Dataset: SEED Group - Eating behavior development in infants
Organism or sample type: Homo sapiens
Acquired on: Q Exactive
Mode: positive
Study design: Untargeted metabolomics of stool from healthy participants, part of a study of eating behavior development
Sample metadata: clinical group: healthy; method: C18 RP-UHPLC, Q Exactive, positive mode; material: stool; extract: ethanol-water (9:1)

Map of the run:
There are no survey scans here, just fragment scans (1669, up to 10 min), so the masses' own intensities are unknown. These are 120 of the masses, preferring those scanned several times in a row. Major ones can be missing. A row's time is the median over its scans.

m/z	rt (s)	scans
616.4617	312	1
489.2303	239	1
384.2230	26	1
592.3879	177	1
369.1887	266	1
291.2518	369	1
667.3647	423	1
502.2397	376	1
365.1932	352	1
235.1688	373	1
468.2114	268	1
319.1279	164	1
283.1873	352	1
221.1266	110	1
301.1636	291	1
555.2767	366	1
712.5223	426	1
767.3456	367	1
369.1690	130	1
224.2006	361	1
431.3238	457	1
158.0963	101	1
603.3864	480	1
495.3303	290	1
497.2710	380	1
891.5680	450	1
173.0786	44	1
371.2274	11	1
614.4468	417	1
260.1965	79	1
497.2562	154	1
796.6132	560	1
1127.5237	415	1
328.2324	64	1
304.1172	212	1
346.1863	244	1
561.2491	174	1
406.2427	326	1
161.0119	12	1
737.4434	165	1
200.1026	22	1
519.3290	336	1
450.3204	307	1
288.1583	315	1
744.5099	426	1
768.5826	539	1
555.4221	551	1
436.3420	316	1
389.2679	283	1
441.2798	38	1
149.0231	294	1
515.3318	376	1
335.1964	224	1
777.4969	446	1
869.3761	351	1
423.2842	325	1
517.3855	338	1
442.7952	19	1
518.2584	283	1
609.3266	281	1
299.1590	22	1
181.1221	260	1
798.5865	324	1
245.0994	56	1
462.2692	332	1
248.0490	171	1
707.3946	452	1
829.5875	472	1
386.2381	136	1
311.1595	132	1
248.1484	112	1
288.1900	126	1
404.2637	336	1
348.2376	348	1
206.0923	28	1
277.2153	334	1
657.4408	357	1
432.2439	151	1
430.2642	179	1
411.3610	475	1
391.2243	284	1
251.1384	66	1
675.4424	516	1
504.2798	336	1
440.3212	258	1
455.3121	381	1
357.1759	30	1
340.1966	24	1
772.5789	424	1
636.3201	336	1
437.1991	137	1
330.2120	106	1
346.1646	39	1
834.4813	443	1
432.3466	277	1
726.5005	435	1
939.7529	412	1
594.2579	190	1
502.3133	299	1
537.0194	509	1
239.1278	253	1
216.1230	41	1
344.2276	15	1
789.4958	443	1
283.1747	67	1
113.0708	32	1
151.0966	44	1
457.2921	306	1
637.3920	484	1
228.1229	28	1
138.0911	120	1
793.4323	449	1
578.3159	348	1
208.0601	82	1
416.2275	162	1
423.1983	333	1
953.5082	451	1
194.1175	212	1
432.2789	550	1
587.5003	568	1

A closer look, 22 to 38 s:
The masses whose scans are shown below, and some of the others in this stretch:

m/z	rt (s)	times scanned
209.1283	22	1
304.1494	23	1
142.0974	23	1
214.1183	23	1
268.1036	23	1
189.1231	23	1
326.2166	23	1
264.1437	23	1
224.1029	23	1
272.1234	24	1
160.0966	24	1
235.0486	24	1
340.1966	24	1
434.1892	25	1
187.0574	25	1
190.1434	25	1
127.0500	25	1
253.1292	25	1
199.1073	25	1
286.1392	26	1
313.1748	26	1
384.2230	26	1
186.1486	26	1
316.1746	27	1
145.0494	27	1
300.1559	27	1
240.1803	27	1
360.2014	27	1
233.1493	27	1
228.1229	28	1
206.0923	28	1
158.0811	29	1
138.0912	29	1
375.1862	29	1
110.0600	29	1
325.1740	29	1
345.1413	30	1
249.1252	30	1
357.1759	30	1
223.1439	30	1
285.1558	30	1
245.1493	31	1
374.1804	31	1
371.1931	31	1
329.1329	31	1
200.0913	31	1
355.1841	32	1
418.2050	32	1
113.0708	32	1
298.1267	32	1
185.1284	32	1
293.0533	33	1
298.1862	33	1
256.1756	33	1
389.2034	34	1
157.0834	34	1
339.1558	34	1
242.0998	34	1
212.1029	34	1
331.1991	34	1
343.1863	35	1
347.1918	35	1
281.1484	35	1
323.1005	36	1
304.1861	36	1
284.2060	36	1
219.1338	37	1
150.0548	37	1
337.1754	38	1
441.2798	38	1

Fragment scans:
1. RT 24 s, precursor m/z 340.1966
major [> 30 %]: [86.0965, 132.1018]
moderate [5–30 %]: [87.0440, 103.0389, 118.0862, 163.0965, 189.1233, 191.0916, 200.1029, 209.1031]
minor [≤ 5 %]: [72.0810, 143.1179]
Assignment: Tentative composition C14H30NO8+.
Annotated peaks: 191.0916 C8H15O5+ loss of C6H15NO3; 163.0965 C7H15O4+ loss of C7H15NO4; 132.1018 C6H14NO2+; 118.0862 C5H12NO2+; 103.0389 C4H7O3+; 87.0440 C4H7O2+; 86.0965 C5H12N+

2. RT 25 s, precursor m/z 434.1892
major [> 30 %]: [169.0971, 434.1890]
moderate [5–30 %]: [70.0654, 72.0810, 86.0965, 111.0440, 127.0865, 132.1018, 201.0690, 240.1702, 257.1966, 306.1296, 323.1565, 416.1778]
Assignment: Ion C17H32N5O4S2+, likely [M+H]+ of C17H31N5O4S2; structure open. Class: Carboxylic acids and derivatives.
Annotated peaks: 434.1890 C17H32N5O4S2+ (precursor); 416.1778 C17H30N5O3S2+ loss of H2O; 323.1565 C12H27N4O2S2+ loss of C5H5NO2; 306.1296 C12H24N3O2S2+ loss of C5H8N2O2; 257.1966 C12H25N4O2+ loss of C5H7NO2S2; 240.1702 C12H22N3O2+ loss of C5H10N2O2S2; 169.0971 C8H13N2O2+; 132.1018 C6H14NO2+; 127.0865 C6H11N2O+; 111.0440 C6H7O2+; 86.0965 C5H12N+; 72.0810 C4H10N+; 70.0654 C4H8N+

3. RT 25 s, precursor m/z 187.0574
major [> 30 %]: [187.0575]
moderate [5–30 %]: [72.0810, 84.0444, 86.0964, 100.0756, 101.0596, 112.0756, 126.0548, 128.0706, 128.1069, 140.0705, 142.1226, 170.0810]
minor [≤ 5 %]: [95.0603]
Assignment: Fragments with one fitting formula: 95.0603 C5H7N2+, 84.0444 C4H6NO+. No confident formula. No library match.

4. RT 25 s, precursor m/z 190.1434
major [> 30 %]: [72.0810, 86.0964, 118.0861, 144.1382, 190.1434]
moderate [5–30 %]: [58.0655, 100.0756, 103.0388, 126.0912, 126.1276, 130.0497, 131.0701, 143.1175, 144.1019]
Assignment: Ion C9H20NO3+, likely [M+H]+ of C9H19NO3; structure open. A better scan would help confirm this.
Annotated peaks: 190.1434 C9H20NO3+ (precursor); 144.1382 C8H18NO+ loss of CH2O2; 144.1019 C7H14NO2+ loss of C2H6O; 131.0701 C6H11O3+ loss of C3H9N; 126.1276 C8H16N+ loss of CH2O2 + H2O; 126.0912 C7H12NO+; 118.0861 C5H12NO2+ loss of C4H8O; 103.0388 C4H7O3+ loss of C5H13N; 100.0756 C5H10NO+ loss of C4H10O2; 86.0964 C5H12N+ loss of C4H8O3; 72.0810 C4H10N+ loss of C5H10O3; 58.0655 C3H8N+ loss of C6H12O3

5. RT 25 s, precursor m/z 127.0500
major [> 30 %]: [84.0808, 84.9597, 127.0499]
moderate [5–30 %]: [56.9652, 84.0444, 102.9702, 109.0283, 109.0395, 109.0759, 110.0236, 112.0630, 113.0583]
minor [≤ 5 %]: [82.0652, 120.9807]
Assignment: Composition C5H7N2O2+; not identified further.

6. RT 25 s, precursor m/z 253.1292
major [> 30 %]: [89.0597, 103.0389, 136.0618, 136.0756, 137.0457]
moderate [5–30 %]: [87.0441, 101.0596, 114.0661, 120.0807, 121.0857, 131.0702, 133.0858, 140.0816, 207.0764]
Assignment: Tentative composition C11H17N4O3+.
Annotated peaks: 207.0764 C10H11N2O3+ loss of CH6N2; 140.0816 C6H10N3O+ loss of C5H7NO2; 137.0457 C5H5N4O+ loss of C6H12O2; 136.0756 C8H10NO+ loss of C3H7N3O2; 131.0702 C6H11O3+ loss of C5H6N4; 121.0857 C5H13O3+ loss of C6H4N4; 120.0807 C8H10N+ loss of C3H7N3O3; 114.0661 C4H8N3O+ loss of C7H9NO2; 103.0389 C4H7O3+ loss of C7H10N4; 101.0596 C5H9O2+ loss of C6H8N4O; 87.0441 C4H7O2+ loss of C7H10N4O

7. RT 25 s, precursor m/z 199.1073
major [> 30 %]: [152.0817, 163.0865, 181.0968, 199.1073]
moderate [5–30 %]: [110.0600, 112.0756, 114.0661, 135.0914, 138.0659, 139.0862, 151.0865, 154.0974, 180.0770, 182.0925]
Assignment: Ion C9H15N2O3+, likely [M+H]+ of C9H14N2O3; structure open.
Annotated peaks: 199.1073 C9H15N2O3+ (precursor); 181.0968 C9H13N2O2+ loss of H2O; 163.0865 C9H11N2O+ loss of 2 H2O; 151.0865 C8H11N2O+ loss of CH4O2; 139.0862 C7H11N2O+ loss of C2H4O2; 135.0914 C8H11N2+ loss of CH2O2 + H2O; 112.0756 C6H10NO+ loss of C3H5NO2; 110.0600 C6H8NO+ loss of C3H7NO2

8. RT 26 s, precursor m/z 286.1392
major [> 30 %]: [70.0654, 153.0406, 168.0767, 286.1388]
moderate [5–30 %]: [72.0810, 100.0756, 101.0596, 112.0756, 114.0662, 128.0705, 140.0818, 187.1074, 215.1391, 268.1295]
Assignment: Tentative composition C12H20N3O5+.
Annotated peaks: 286.1388 C12H20N3O5+ (precursor); 268.1295 C12H18N3O4+ loss of H2O; 215.1391 C10H19N2O3+ loss of C2HNO2; 187.1074 C8H15N2O3+ loss of C4H5NO2; 168.0767 C7H10N3O2+ loss of C5H10O3; 140.0818 C6H10N3O+ loss of C6H10O4; 128.0705 C6H10NO2+ loss of C6H10N2O3; 114.0662 C4H8N3O+ loss of C8H12O4; 112.0756 C6H10NO+ loss of C6H10N2O4; 101.0596 C5H9O2+ loss of C7H11N3O3; 100.0756 C5H10NO+ loss of C7H10N2O4; 72.0810 C4H10N+; 70.0654 C4H8N+

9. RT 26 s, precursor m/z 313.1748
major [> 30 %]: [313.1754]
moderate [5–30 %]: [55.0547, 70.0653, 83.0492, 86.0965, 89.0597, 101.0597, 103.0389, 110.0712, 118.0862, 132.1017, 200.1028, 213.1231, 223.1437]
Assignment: Tentative composition C15H25N2O5+.
Annotated peaks: 313.1754 C15H25N2O5+ (precursor); 223.1437 C12H19N2O2+ loss of C3H6O3; 213.1231 C10H17N2O3+ loss of C5H8O2; 132.1017 C6H14NO2+ loss of C9H11NO3; 118.0862 C5H12NO2+ loss of C10H13NO3; 103.0389 C4H7O3+; 101.0597 C5H9O2+; 89.0597 C4H9O2+; 86.0965 C5H12N+; 83.0492 C5H7O+; 70.0653 C4H8N+; 55.0547 C4H7+

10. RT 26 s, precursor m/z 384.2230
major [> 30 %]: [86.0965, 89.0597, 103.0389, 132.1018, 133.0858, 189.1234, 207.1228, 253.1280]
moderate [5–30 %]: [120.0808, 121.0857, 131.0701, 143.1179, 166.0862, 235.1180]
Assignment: Tentative composition C17H30N5O5+. This ion alone may not settle the call.
Annotated peaks: 253.1280 C11H17N4O3+ loss of C6H13NO2; 235.1180 C11H15N4O2+ loss of C6H15NO3; 189.1234 C8H17N2O3+ loss of C9H13N3O2; 166.0862 C9H12NO2+; 143.1179 C7H15N2O+; 132.1018 C6H14NO2+; 131.0701 C6H11O3+; 121.0857 C5H13O3+; 120.0808 C8H10N+; 103.0389 C4H7O3+; 86.0965 C5H12N+

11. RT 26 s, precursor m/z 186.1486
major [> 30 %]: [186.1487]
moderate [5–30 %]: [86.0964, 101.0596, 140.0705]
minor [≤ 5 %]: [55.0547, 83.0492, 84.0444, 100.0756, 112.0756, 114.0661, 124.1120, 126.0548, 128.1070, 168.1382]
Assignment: Tentatively 5-piperidin-1-ylpentanoic acid, O=C(O)CCCCN1CCCCC1 (C10H19NO2, [M+H]+).
Annotated peaks: 186.1487 C10H20NO2+ (precursor); 168.1382 C10H18NO+ loss of H2O; 128.1070 C7H14NO+ loss of C3H6O; 124.1120 C8H14N+ loss of C2H6O2; 112.0756 C6H10NO+ loss of C4H10O; 101.0596 C5H9O2+ loss of C5H11N; 100.0756 C5H10NO+ loss of C5H10O; 86.0964 C5H12N+ loss of C5H8O2; 84.0444 C4H6NO+ loss of C6H14O; 83.0492 C5H7O+ loss of C5H13NO; 55.0547 C4H7+ loss of C6H13NO2
Chance of each structure for C10H19NO2 [M+H]+: 0.65 5-piperidin-1-ylpentanoic acid, O=C(O)CCCCN1CCCCC1; 0.35 not listed

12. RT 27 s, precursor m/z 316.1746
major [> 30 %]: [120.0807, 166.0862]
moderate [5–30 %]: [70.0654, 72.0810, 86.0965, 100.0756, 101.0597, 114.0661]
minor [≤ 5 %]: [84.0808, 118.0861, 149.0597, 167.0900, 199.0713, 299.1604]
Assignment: Fragments with one fitting formula: 120.0807 C8H10N+, 86.0965 C5H12N+, 72.0810 C4H10N+, 70.0654 C4H8N+. Ranked ion formulas (unconfirmed): C15H26NO6+ 0.45. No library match.

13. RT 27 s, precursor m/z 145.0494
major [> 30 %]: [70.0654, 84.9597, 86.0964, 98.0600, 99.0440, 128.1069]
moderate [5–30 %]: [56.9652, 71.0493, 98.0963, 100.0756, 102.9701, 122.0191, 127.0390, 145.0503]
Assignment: Mass differences fit H2O to 127.0390, CH2O2 to 99.0440, C2H2O3 to 71.0493. Fragments with one fitting formula: 127.0390 C6H7O3+, 71.0493 C4H7O+. No confident formula. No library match.

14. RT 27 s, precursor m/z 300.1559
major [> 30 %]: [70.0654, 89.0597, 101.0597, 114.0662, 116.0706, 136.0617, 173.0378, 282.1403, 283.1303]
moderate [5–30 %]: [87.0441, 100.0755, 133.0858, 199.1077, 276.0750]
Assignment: Mass differences fit NH3 to 283.1303. Fragments with one fitting formula: 116.0706 C5H10NO2+, 89.0597 C4H9O2+, 87.0441 C4H7O2+, 70.0654 C4H8N+. No confident formula. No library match.

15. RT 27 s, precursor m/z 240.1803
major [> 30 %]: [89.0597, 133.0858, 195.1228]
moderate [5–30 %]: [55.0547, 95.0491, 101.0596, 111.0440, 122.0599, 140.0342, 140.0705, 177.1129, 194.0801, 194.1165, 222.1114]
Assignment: Tentative composition C10H26NO5+.
Annotated peaks: 195.1228 C8H19O5+ loss of C2H7N; 177.1129 C8H17O4+; 111.0440 C6H7O2+; 101.0596 C5H9O2+; 95.0491 C6H7O+; 89.0597 C4H9O2+; 55.0547 C4H7+
Chance of each structure for C10H22O5 [M+NH4]+: 0.11 3,6,9,12-Tetraoxatetradecan-1-ol, CCOCCOCCOCCOCCO; 0.89 not listed

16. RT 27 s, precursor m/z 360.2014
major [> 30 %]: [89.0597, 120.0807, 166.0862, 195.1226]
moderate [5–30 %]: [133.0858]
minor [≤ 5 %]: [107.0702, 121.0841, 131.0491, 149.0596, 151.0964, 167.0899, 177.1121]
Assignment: Ranked ion formulas (unconfirmed): C17H30NO7+ 0.68. If C17H30NO7+: assigned product ions: 195.1226 C8H19O5+, 177.1121 C8H17O4+, 166.0862 C9H12NO2+, 89.0597 C4H9O2+. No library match.

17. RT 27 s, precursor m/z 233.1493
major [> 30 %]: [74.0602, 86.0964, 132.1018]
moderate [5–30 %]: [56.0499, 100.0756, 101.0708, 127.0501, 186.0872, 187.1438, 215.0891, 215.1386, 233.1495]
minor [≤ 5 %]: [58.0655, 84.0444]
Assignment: Ion C10H21N2O4+, likely [M+H]+ of C10H20N2O4; structure open. Class: Carboxylic acids and derivatives.
Annotated peaks: 233.1495 C10H21N2O4+ (precursor); 215.1386 C10H19N2O3+ loss of H2O; 187.1438 C9H19N2O2+ loss of CH2O2; 132.1018 C6H14NO2+ loss of C4H7NO2; 127.0501 C5H7N2O2+; 101.0708 C4H9N2O+ loss of C6H12O3; 100.0756 C5H10NO+ loss of C5H11NO3; 86.0964 C5H12N+ loss of C5H9NO4; 74.0602 C3H8NO+ loss of C7H13NO3; 56.0499 C3H6N+ loss of C7H15NO4

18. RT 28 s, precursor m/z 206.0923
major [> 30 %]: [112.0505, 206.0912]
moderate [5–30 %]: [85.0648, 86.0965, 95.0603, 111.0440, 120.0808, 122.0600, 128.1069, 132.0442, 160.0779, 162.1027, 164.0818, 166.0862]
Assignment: Tentative composition C10H12N3O2+.
Annotated peaks: 206.0912 C10H12N3O2+ (precursor); 164.0818 C8H10N3O+ loss of C2H2O; 162.1027 C9H12N3+ loss of CO2; 132.0442 C8H6NO+ loss of C2H6N2O; 122.0600 C7H8NO+ loss of C3H4N2O; 120.0808 C8H10N+ loss of C2H2N2O2; 112.0505 C4H6N3O+ loss of C6H6O; 111.0440 C6H7O2+ loss of C4H5N3; 95.0603 C5H7N2+ loss of C5H5NO2; 85.0648 C5H9O+ loss of C5H3N3O

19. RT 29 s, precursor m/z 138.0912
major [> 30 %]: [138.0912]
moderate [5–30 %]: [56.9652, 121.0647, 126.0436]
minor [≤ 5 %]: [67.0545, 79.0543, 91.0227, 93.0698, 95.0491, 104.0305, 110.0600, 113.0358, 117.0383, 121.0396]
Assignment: Composition C8H12NO+; not identified further. A better scan would help confirm this.

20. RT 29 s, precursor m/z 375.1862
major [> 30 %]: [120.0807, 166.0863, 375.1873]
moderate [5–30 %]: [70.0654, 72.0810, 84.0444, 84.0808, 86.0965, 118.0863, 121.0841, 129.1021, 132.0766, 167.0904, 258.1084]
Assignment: Ion C15H27N4O7+, likely [M+H]+ of C15H26N4O7; structure open.
Annotated peaks: 375.1873 C15H27N4O7+ (precursor); 258.1084 C10H16N3O5+ loss of C5H11NO2; 166.0863 C9H12NO2+; 132.0766 C4H10N3O2+; 129.1021 C6H13N2O+; 120.0807 C8H10N+; 118.0863 C5H12NO2+; 86.0965 C5H12N+; 84.0808 C5H10N+; 84.0444 C4H6NO+; 72.0810 C4H10N+; 70.0654 C4H8N+

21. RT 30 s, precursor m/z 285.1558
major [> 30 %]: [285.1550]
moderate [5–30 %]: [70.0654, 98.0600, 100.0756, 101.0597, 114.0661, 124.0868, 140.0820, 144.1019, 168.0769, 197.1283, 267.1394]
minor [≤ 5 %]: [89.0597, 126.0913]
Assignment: Ranked ion formulas (unconfirmed): C12H21N4O4+ 0.84. The first would be C12H20N4O4 as [M+H]+. If C12H21N4O4+: fragments: 197.1283 C10H17N2O2+, 168.0769 C7H10N3O2+, 144.1019 C7H14NO2+, 140.0820 C6H10N3O+, 124.0868 C6H10N3+, 114.0661 C4H8N3O+, 101.0597 C5H9O2+, 100.0756 C5H10NO+, 98.0600 C5H8NO+, 89.0597 C4H9O2+, 70.0654 C4H8N+. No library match.

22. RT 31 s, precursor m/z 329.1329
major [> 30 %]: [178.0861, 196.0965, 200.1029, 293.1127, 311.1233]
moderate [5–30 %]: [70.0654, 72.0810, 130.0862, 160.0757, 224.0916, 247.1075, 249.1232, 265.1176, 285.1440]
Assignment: Ion C14H21N2O7+, likely [M+H]+ of C14H20N2O7; structure open.
Annotated peaks: 311.1233 C14H19N2O6+ loss of H2O; 293.1127 C14H17N2O5+ loss of 2 H2O; 285.1440 C13H21N2O5+ loss of CO2; 265.1176 C13H17N2O4+ loss of CH2O2 + H2O; 249.1232 C13H17N2O3+ loss of CH4O4; 247.1075 C13H15N2O3+; 224.0916 C11H14NO4+ loss of C3H7NO3; 196.0965 C10H14NO3+ loss of C4H7NO4; 178.0861 C10H12NO2+ loss of C4H9NO5; 160.0757 C10H10NO+ loss of C4H11NO6; 130.0862 C6H12NO2+ loss of C8H9NO5; 72.0810 C4H10N+; 70.0654 C4H8N+

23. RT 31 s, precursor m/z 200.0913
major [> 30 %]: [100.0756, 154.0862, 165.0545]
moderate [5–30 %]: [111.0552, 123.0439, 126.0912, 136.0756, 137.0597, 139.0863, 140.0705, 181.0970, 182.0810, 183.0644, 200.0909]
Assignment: Ion C9H14NO4+, likely [M+H]+ of C9H13NO4; structure open.
Annotated peaks: 200.0909 C9H14NO4+ (precursor); 183.0644 C9H11O4+ loss of NH3; 182.0810 C9H12NO3+ loss of H2O; 165.0545 C9H9O3+ loss of H2O + NH3; 154.0862 C8H12NO2+ loss of CH2O2; 140.0705 C7H10NO2+ loss of C2H4O2; 137.0597 C8H9O2+ loss of CH5NO2; 136.0756 C8H10NO+ loss of CH2O2 + H2O; 126.0912 C7H12NO+ loss of C2H2O3; 123.0439 C7H7O2+ loss of C2H7NO2; 100.0756 C5H10NO+ loss of C4H4O3

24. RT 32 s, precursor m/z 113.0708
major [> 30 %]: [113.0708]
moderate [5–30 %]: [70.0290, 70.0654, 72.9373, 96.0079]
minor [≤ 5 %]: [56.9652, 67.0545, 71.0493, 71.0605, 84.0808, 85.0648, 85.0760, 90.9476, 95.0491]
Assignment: Composition C5H9N2O+; not identified further.
Annotated peaks: 113.0708 C5H9N2O+ (precursor); 85.0760 C4H9N2+ loss of CO; 71.0605 C3H7N2+ loss of C2H2O; 71.0493 C4H7O+ loss of CH2N2; 70.0654 C4H8N+ loss of HNCO; 70.0290 C3H4NO+ loss of C2H5N

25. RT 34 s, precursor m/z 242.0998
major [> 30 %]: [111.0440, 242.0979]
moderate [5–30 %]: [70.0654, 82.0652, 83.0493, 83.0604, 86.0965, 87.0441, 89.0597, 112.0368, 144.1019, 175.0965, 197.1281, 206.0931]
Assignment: Fragments with one fitting formula: 89.0597 C4H9O2+, 87.0441 C4H7O2+, 86.0965 C5H12N+, 83.0604 C4H7N2+, 83.0493 C5H7O+, 82.0652 C5H8N+, 70.0654 C4H8N+. Ranked ion formulas (unconfirmed): C9H17NNaO5+ 0.23. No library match.

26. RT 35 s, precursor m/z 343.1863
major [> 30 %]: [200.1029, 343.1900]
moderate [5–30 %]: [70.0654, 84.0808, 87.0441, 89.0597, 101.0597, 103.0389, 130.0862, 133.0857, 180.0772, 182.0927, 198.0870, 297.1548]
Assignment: Fragments with one fitting formula: 130.0862 C6H12NO2+, 103.0389 C4H7O3+, 101.0597 C5H9O2+, 89.0597 C4H9O2+, 87.0441 C4H7O2+, 84.0808 C5H10N+, 70.0654 C4H8N+. No confident formula. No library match.

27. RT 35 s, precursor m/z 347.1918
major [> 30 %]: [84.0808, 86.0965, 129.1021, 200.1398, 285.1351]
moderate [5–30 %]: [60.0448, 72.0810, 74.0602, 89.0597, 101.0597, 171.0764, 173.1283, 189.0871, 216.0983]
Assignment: Ion C14H27N4O6+, likely [M+H]+ of C14H26N4O6; structure open.
Annotated peaks: 216.0983 C8H14N3O4+ loss of C6H13NO2; 200.1398 C9H18N3O2+ loss of C5H9NO4; 189.0871 C7H13N2O4+ loss of C7H14N2O2; 173.1283 C8H17N2O2+ loss of C6H10N2O4; 171.0764 C7H11N2O3+ loss of C7H16N2O3; 129.1021 C6H13N2O+; 101.0597 C5H9O2+; 89.0597 C4H9O2+; 86.0965 C5H12N+; 84.0808 C5H10N+; 74.0602 C3H8NO+; 72.0810 C4H10N+; 60.0448 C2H6NO+
Chance of each structure for C14H26N4O6 [M+H]+: 0.21 Ala-Lys-Glu, CC(N)C(=O)NC(CCCCN)C(=O)NC(CCC(=O)O)C(=O)O; 0.06 glutamylalanyllysine, CC(NC(=O)C(N)CCC(=O)O)C(=O)NC(CCCCN)C(=O)O; 0.73 not listed

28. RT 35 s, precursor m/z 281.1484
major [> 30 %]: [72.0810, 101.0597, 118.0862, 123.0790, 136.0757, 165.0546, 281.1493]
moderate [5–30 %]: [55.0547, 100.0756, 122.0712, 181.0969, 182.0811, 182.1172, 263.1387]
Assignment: Ion C14H21N2O4+, likely [M+H]+ of C14H20N2O4; structure open. Class: Carboxylic acids and derivatives.
Annotated peaks: 281.1493 C14H21N2O4+ (precursor); 263.1387 C14H19N2O3+ loss of H2O; 182.1172 C10H16NO2+ loss of C4H5NO2; 182.0811 C9H12NO3+ loss of C5H9NO; 181.0969 C9H13N2O2+ loss of C5H8O2; 165.0546 C9H9O3+ loss of C5H12N2O; 136.0757 C8H10NO+ loss of C6H11NO3; 118.0862 C5H12NO2+ loss of C9H9NO2; 101.0597 C5H9O2+ loss of C9H12N2O2; 100.0756 C5H10NO+ loss of C9H11NO3; 72.0810 C4H10N+; 55.0547 C4H7+
Chance of each structure for C14H20N2O4 [M+H]+: 0.41 2-(5-aminopentanoylamino)-3-(4-hydroxyphenyl)propanoic acid, NCCCCC(=O)NC(Cc1ccc(O)cc1)C(=O)O; 0.19 Val-Tyr, CC(C)C(N)C(=O)NC(Cc1ccc(O)cc1)C(=O)O; 0.07 Tyrosyl-Valine, CC(C)C(NC(=O)C(N)Cc1ccc(O)cc1)C(=O)O; 0.33 not listed

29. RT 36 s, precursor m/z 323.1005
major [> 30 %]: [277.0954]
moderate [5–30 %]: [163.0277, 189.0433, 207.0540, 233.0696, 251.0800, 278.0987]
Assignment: Reads as metal adduct ion.

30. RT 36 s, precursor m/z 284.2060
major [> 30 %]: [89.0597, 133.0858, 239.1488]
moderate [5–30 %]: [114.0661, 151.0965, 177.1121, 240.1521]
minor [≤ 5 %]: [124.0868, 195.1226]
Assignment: Tentatively 3,6,9,12,15-Pentaoxaheptadecan-1-ol, CCOCCOCCOCCOCCOCCO (C12H26O6, [M+NH4]+). Class: Organooxygen compounds.
Annotated peaks: 239.1488 C10H23O6+ loss of C2H7N; 195.1226 C8H19O5+ loss of C4H11NO; 151.0965 C6H15O4+ loss of C6H15NO2; 89.0597 C4H9O2+
Chance of each structure for C12H26O6 [M+NH4]+: 0.55 3,6,9,12,15-Pentaoxaheptadecan-1-ol, CCOCCOCCOCCOCCOCCO; 0.45 not listed

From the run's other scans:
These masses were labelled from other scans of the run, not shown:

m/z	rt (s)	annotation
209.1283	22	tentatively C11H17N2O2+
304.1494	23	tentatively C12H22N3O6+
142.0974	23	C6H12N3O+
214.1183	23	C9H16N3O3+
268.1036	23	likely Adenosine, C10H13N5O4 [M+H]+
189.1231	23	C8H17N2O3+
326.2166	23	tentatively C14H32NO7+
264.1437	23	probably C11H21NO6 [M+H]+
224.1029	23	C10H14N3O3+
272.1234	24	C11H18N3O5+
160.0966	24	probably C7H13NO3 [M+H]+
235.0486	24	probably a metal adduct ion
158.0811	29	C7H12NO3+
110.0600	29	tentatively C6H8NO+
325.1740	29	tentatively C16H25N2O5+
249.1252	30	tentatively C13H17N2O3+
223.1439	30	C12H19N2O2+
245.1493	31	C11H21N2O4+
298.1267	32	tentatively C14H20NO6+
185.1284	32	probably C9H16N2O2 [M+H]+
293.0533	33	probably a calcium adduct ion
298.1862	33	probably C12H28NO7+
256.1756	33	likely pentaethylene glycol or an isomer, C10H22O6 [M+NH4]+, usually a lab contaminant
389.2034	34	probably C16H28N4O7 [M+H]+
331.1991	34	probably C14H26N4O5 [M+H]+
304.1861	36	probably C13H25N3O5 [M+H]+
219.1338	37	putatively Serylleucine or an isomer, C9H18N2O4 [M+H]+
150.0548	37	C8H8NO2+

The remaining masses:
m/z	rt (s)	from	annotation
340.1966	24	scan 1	tentatively C14H30NO8+
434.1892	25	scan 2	probably C17H31N5O4S2 [M+H]+
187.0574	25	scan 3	unlabelled
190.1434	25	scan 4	probably C9H19NO3 [M+H]+
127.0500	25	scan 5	probably C5H7N2O2+
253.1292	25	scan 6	tentatively C11H17N4O3+
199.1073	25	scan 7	probably C9H14N2O3 [M+H]+
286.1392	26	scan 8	tentatively C12H20N3O5+
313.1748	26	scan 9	tentatively C15H25N2O5+
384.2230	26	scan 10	tentatively C17H30N5O5+
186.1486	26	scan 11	tentatively 5-piperidin-1-ylpentanoic acid, C10H19NO2 [M+H]+
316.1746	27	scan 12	unlabelled
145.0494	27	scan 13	unlabelled
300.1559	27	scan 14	unlabelled
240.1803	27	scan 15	tentatively C10H26NO5+
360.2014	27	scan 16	unlabelled
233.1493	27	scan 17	probably C10H20N2O4 [M+H]+
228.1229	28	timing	probably [M+H-2H2O]+ of the molecule that gives 264.1437 (C11H21NO6)
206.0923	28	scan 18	tentatively C10H12N3O2+
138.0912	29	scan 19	probably C8H12NO+
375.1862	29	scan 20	probably C15H26N4O7 [M+H]+
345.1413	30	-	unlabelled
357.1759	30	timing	probably [M+H-H2O]+ of the molecule that gives 375.1862 (C15H26N4O7)
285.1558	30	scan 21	unlabelled
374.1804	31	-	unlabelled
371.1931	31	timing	probably [M+H-H2O]+ of the molecule that gives 389.2034 (C16H28N4O7)
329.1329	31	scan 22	probably C14H20N2O7 [M+H]+
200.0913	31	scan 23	probably C9H13NO4 [M+H]+
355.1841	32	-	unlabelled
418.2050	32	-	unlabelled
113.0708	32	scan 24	C5H9N2O+
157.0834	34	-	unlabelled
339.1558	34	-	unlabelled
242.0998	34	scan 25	unlabelled
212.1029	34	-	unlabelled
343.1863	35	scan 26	unlabelled
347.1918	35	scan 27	probably C14H26N4O6 [M+H]+
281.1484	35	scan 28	probably C14H20N2O4 [M+H]+
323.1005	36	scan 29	probably a metal adduct ion
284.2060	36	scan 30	tentatively 3,6,9,12,15-Pentaoxaheptadecan-1-ol, C12H26O6 [M+NH4]+, usually a lab contaminant
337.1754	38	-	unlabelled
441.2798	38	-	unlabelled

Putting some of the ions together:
- At 23 s, 2 masses probably come from one molecule, C11H21NO6: 264.1437 [M+H]+ and 228.1229 [M+H-2H2O]+.
- At 29 s, 2 masses probably come from one molecule, C15H26N4O7: 375.1862 [M+H]+ and 357.1759 [M+H-H2O]+.
- At 34 s, 2 masses probably come from one molecule, C16H28N4O7: 389.2034 [M+H]+ and 371.1931 [M+H-H2O]+.